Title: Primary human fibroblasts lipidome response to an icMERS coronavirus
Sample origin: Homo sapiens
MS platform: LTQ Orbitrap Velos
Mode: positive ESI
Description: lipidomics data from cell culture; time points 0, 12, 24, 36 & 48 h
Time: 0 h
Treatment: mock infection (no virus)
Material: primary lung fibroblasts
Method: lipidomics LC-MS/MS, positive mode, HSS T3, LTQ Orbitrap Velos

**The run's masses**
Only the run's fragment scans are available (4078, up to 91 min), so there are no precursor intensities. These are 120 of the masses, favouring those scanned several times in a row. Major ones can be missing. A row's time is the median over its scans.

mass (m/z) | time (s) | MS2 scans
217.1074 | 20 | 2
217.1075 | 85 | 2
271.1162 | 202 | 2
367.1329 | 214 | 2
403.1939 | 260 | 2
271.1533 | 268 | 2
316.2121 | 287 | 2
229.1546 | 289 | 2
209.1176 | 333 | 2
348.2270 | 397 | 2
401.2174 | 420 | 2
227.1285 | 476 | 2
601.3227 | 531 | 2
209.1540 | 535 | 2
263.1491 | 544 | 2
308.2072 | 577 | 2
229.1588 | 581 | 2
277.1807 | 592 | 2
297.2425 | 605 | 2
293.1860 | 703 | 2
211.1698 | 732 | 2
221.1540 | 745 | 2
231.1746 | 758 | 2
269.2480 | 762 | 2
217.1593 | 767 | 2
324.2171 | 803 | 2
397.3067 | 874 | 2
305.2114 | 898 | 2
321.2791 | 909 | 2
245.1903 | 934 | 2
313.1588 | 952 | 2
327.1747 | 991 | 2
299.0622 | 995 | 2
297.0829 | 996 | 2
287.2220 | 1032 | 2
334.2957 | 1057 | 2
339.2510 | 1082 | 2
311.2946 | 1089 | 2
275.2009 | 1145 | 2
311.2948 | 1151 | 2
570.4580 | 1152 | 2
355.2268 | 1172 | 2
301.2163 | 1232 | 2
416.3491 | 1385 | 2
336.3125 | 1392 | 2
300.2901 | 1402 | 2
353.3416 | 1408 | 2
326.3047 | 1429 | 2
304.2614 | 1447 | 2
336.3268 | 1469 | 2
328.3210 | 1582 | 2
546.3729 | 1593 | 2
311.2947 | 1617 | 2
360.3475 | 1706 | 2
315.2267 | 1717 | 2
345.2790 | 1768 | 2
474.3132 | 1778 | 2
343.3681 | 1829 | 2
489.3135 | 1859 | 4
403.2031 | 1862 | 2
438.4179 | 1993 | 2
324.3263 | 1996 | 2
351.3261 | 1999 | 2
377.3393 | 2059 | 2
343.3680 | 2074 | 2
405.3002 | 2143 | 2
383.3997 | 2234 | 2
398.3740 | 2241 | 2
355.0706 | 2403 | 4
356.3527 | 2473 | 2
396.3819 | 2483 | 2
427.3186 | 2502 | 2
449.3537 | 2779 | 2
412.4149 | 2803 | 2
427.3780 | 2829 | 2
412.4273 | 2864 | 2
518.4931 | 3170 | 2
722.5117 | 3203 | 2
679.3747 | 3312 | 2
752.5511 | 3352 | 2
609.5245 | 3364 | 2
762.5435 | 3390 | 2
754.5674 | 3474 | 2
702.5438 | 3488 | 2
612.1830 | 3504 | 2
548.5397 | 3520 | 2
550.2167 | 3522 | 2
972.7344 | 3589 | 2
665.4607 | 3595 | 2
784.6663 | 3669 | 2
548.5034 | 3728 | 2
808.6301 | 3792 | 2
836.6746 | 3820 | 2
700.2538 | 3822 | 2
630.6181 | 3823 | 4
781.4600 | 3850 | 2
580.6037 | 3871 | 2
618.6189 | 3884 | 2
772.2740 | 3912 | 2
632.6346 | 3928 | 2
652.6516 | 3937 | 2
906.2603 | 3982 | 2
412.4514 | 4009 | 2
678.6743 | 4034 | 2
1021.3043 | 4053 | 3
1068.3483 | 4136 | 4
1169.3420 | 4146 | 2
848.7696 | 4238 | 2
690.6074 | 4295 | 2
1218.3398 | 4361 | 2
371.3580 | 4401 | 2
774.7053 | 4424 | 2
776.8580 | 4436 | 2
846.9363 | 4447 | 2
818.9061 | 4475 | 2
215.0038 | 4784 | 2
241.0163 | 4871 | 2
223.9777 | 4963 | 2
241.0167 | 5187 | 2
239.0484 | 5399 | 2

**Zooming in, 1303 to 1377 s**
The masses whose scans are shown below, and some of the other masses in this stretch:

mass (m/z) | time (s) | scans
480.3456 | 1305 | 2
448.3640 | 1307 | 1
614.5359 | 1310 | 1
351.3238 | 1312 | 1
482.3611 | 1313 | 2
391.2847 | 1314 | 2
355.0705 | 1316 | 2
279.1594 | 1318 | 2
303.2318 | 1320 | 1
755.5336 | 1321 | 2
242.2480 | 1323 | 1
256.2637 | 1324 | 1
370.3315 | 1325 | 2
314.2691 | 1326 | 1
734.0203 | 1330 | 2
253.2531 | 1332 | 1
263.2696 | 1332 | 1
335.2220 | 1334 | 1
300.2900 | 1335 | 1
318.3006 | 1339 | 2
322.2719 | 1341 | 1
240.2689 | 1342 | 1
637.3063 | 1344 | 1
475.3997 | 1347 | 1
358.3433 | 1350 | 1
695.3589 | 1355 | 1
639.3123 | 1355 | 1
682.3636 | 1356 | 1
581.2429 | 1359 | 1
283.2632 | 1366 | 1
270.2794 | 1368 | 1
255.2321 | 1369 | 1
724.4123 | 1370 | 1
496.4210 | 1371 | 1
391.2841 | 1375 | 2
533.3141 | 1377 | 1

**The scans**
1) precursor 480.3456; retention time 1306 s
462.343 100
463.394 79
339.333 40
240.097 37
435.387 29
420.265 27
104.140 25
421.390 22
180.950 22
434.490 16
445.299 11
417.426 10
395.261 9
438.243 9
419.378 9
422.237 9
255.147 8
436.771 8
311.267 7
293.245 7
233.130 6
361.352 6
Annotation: The ion is C24H51NO6P+. A better scan would help confirm this. Much of the strong signal is not assigned to this ion.

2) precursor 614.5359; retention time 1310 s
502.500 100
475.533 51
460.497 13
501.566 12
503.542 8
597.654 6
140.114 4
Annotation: Tentative composition C36H72NO6+. A better scan would help confirm this. Confidence 0.62.
Fragment ions: m/z 502.500 C34H64NO+

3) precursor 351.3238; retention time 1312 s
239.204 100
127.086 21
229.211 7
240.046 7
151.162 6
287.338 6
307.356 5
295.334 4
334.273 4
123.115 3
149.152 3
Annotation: Tentative composition C19H39N6+. A better scan would help confirm this. Much of the strong signal is not assigned to this ion.

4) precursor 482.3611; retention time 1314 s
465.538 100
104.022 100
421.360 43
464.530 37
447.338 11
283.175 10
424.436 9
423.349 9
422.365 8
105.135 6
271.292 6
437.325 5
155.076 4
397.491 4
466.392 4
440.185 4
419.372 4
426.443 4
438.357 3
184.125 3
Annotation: The ion is C24H53NO6P+. A better scan would help confirm this. Much of the strong signal is not assigned to this ion.

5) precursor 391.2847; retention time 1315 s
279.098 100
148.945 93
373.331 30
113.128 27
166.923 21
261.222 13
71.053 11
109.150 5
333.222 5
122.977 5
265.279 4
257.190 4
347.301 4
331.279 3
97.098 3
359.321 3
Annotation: Tentative composition C24H39O4+. Much of the strong signal is not assigned to this ion.

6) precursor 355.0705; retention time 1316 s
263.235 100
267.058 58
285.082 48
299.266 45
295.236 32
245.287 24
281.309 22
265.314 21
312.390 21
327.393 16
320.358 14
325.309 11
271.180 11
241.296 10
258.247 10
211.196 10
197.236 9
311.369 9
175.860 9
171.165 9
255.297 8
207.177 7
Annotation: Likely siloxane background ion. A better scan would help confirm this. Confidence 0.93.

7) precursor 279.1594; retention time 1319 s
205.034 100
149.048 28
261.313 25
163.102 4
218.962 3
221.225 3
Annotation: The ion is C16H23O4+. A better scan would help confirm this. Much of the strong signal is not assigned to this ion.

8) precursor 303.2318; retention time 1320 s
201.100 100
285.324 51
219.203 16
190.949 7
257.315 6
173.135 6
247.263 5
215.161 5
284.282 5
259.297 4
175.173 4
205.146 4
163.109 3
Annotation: The ion is C20H31O2+. A better scan would help confirm this. Much of the strong signal is not assigned to this ion.

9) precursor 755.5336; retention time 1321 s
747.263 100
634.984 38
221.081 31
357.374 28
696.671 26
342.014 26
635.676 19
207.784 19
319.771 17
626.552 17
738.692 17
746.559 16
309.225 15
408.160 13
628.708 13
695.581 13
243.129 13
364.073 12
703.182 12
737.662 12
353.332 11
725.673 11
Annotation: Tentative composition C41H76N2O8P+. A better scan would help confirm this. Much of the strong signal is not assigned to this ion.

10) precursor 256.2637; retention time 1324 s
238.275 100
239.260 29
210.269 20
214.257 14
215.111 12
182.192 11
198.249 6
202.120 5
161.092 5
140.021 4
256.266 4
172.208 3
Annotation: Tentative composition C16H34NO+. A better scan would help confirm this. Much of the strong signal is not assigned to this ion.

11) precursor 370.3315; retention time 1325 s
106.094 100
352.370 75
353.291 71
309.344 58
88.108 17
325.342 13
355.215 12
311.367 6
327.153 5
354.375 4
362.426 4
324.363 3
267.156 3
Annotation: Tentative composition C22H44NO3+. Much of the strong signal is not assigned to this ion.

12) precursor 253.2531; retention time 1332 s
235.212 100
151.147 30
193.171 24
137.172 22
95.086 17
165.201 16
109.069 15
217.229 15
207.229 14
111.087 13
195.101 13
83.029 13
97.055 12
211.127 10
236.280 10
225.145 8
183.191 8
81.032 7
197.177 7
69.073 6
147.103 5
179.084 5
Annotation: The ion is C17H33O+. A better scan would help confirm this. Much of the strong signal is not assigned to this ion.

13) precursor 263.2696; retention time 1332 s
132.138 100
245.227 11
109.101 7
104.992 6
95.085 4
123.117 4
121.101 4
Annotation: Tentative composition C14H35N2O2+. Confidence 0.74.
Fragment ions: m/z 132.138 C7H18NO+ | m/z 123.117 C9H15+ | m/z 109.101 C8H13+ | m/z 95.085 C7H11+

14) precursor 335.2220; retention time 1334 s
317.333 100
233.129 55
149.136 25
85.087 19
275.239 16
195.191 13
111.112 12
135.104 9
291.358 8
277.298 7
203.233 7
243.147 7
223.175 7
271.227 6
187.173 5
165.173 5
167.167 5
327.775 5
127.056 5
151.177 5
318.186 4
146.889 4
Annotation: The ion is C20H31O4+. A better scan would help confirm this. Much of the strong signal is not assigned to this ion.

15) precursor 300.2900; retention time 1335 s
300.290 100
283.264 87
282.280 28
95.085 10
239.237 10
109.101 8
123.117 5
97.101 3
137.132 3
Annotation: [M+H]+ of C18H37NO2; probably Palmitoylethanolamide, CCCCCCCCCCCCCCCC(=O)NCCO or a near isomer. Confidence 0.75. Likely class: Organonitrogen compounds.
Fragment ions: m/z 300.290 C18H38NO2+ precursor | m/z 283.264 C18H35O2+ (loss of NH3) | m/z 282.280 C18H36NO+ (loss of H2O) | m/z 239.237 C16H31O+ (loss of C2H7NO) | m/z 123.117 C9H15+ | m/z 109.101 C8H13+ | m/z 95.085 C7H11+

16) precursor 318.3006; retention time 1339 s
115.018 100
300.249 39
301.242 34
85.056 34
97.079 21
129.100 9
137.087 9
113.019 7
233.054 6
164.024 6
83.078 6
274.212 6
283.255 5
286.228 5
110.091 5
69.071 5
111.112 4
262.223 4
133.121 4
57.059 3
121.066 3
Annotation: Tentative composition C18H40NO3+. Much of the strong signal is not assigned to this ion.

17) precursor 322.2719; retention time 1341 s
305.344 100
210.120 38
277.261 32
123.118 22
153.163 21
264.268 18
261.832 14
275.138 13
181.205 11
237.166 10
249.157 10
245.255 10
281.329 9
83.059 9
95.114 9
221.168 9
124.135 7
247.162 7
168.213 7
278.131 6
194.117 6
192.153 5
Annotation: The ion is C18H37NNaO2+. Another ion of the same compound would help confirm this. Much of the strong signal is not assigned to this ion.

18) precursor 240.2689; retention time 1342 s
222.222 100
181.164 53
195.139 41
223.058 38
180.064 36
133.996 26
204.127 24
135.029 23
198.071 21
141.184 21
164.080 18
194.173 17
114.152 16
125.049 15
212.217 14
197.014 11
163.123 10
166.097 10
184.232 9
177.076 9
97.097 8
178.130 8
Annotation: Tentative composition C16H34N+. Much of the strong signal is not assigned to this ion.

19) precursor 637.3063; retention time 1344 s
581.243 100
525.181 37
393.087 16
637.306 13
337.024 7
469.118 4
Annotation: Mass differences fit C4H8 to 581.243. Formula candidates: C29H49O15+, score 0.84. If right, neutral C29H48O15, [M+H]+. If C29H49O15+: fragments: 581.243 C25H41O15+, 525.181 C21H33O15+, 469.118 C17H25O15+, 393.087 C11H21O15+. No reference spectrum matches.

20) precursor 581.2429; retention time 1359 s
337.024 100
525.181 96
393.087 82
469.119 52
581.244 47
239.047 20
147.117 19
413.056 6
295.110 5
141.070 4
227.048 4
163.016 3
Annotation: Mass differences fit C4H8 to 525.181. Fragments with one fitting formula: 147.117 C11H15+. No formula scored well. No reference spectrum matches.

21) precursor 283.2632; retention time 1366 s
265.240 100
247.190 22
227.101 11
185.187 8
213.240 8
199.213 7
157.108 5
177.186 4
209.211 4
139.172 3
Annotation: Tentative composition C18H35O2+. A better scan would help confirm this. Much of the strong signal is not assigned to this ion.

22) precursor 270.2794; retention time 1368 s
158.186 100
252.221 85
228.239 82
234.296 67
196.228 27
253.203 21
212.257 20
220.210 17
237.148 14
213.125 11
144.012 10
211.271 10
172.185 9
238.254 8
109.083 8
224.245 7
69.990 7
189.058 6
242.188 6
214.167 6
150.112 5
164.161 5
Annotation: Tentative composition C17H36NO+. Much of the strong signal is not assigned to this ion.

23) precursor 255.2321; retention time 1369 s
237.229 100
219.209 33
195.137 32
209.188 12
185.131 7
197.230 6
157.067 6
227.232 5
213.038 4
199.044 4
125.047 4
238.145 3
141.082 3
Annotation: Tentative composition C16H31O2+. Much of the strong signal is not assigned to this ion.

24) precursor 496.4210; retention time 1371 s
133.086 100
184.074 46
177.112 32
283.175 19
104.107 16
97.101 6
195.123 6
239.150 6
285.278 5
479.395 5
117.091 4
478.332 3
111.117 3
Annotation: Fragments with one fitting formula: 133.086 C6H13O3+, 104.107 C5H14NO+, 97.101 C7H13+. No formula scored well. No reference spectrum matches.

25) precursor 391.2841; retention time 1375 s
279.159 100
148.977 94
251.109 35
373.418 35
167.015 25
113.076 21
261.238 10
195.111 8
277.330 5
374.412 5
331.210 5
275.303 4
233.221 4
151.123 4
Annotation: Tentative composition C24H39O4+. Much of the strong signal is not assigned to this ion.

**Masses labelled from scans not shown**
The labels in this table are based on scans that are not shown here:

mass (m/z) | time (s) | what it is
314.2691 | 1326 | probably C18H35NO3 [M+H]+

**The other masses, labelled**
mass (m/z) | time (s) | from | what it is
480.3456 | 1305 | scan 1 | probably C24H51NO6P+ (the spectrum may be mixed)
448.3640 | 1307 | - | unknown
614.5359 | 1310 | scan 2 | tentatively C36H72NO6+
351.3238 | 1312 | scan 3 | tentatively C19H39N6+ (the spectrum may be mixed)
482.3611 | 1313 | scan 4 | probably C24H53NO6P+ (the spectrum may be mixed)
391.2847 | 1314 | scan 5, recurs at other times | tentatively C24H39O4+ (the spectrum may be mixed) (perhaps background, or a peak's tail)
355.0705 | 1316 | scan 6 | probably a siloxane background ion
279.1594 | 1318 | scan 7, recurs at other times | probably C16H23O4+ (the spectrum may be mixed) (perhaps background, or a peak's tail)
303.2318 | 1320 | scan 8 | probably C20H31O2+ (the spectrum may be mixed)
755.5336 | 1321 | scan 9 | tentatively C41H76N2O8P+ (the spectrum may be mixed)
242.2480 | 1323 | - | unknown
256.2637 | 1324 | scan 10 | tentatively C16H34NO+ (the spectrum may be mixed)
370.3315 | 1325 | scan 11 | tentatively C22H44NO3+ (the spectrum may be mixed)
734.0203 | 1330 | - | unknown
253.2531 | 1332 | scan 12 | probably C17H33O+ (the spectrum may be mixed)
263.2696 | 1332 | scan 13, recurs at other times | tentatively C14H35N2O2+ (perhaps background, or a peak's tail)
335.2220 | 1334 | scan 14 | probably C20H31O4+ (the spectrum may be mixed)
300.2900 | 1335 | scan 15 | likely Palmitoylethanolamide or an isomer, C18H37NO2 [M+H]+
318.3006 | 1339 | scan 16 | tentatively C18H40NO3+ (the spectrum may be mixed)
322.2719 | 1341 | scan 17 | probably C18H37NNaO2+ (the spectrum may be mixed)
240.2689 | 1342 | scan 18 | tentatively C16H34N+ (the spectrum may be mixed)
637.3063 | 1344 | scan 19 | unknown
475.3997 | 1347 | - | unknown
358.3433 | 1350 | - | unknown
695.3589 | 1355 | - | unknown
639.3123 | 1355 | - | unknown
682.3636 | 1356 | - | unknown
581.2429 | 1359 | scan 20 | unknown
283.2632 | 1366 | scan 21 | tentatively C18H35O2+ (the spectrum may be mixed)
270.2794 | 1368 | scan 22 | tentatively C17H36NO+ (the spectrum may be mixed)
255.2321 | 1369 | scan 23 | tentatively C16H31O2+ (the spectrum may be mixed)
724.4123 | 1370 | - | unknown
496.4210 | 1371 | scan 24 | unknown
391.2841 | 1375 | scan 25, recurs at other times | tentatively C24H39O4+ (the spectrum may be mixed) (perhaps background, or a peak's tail)
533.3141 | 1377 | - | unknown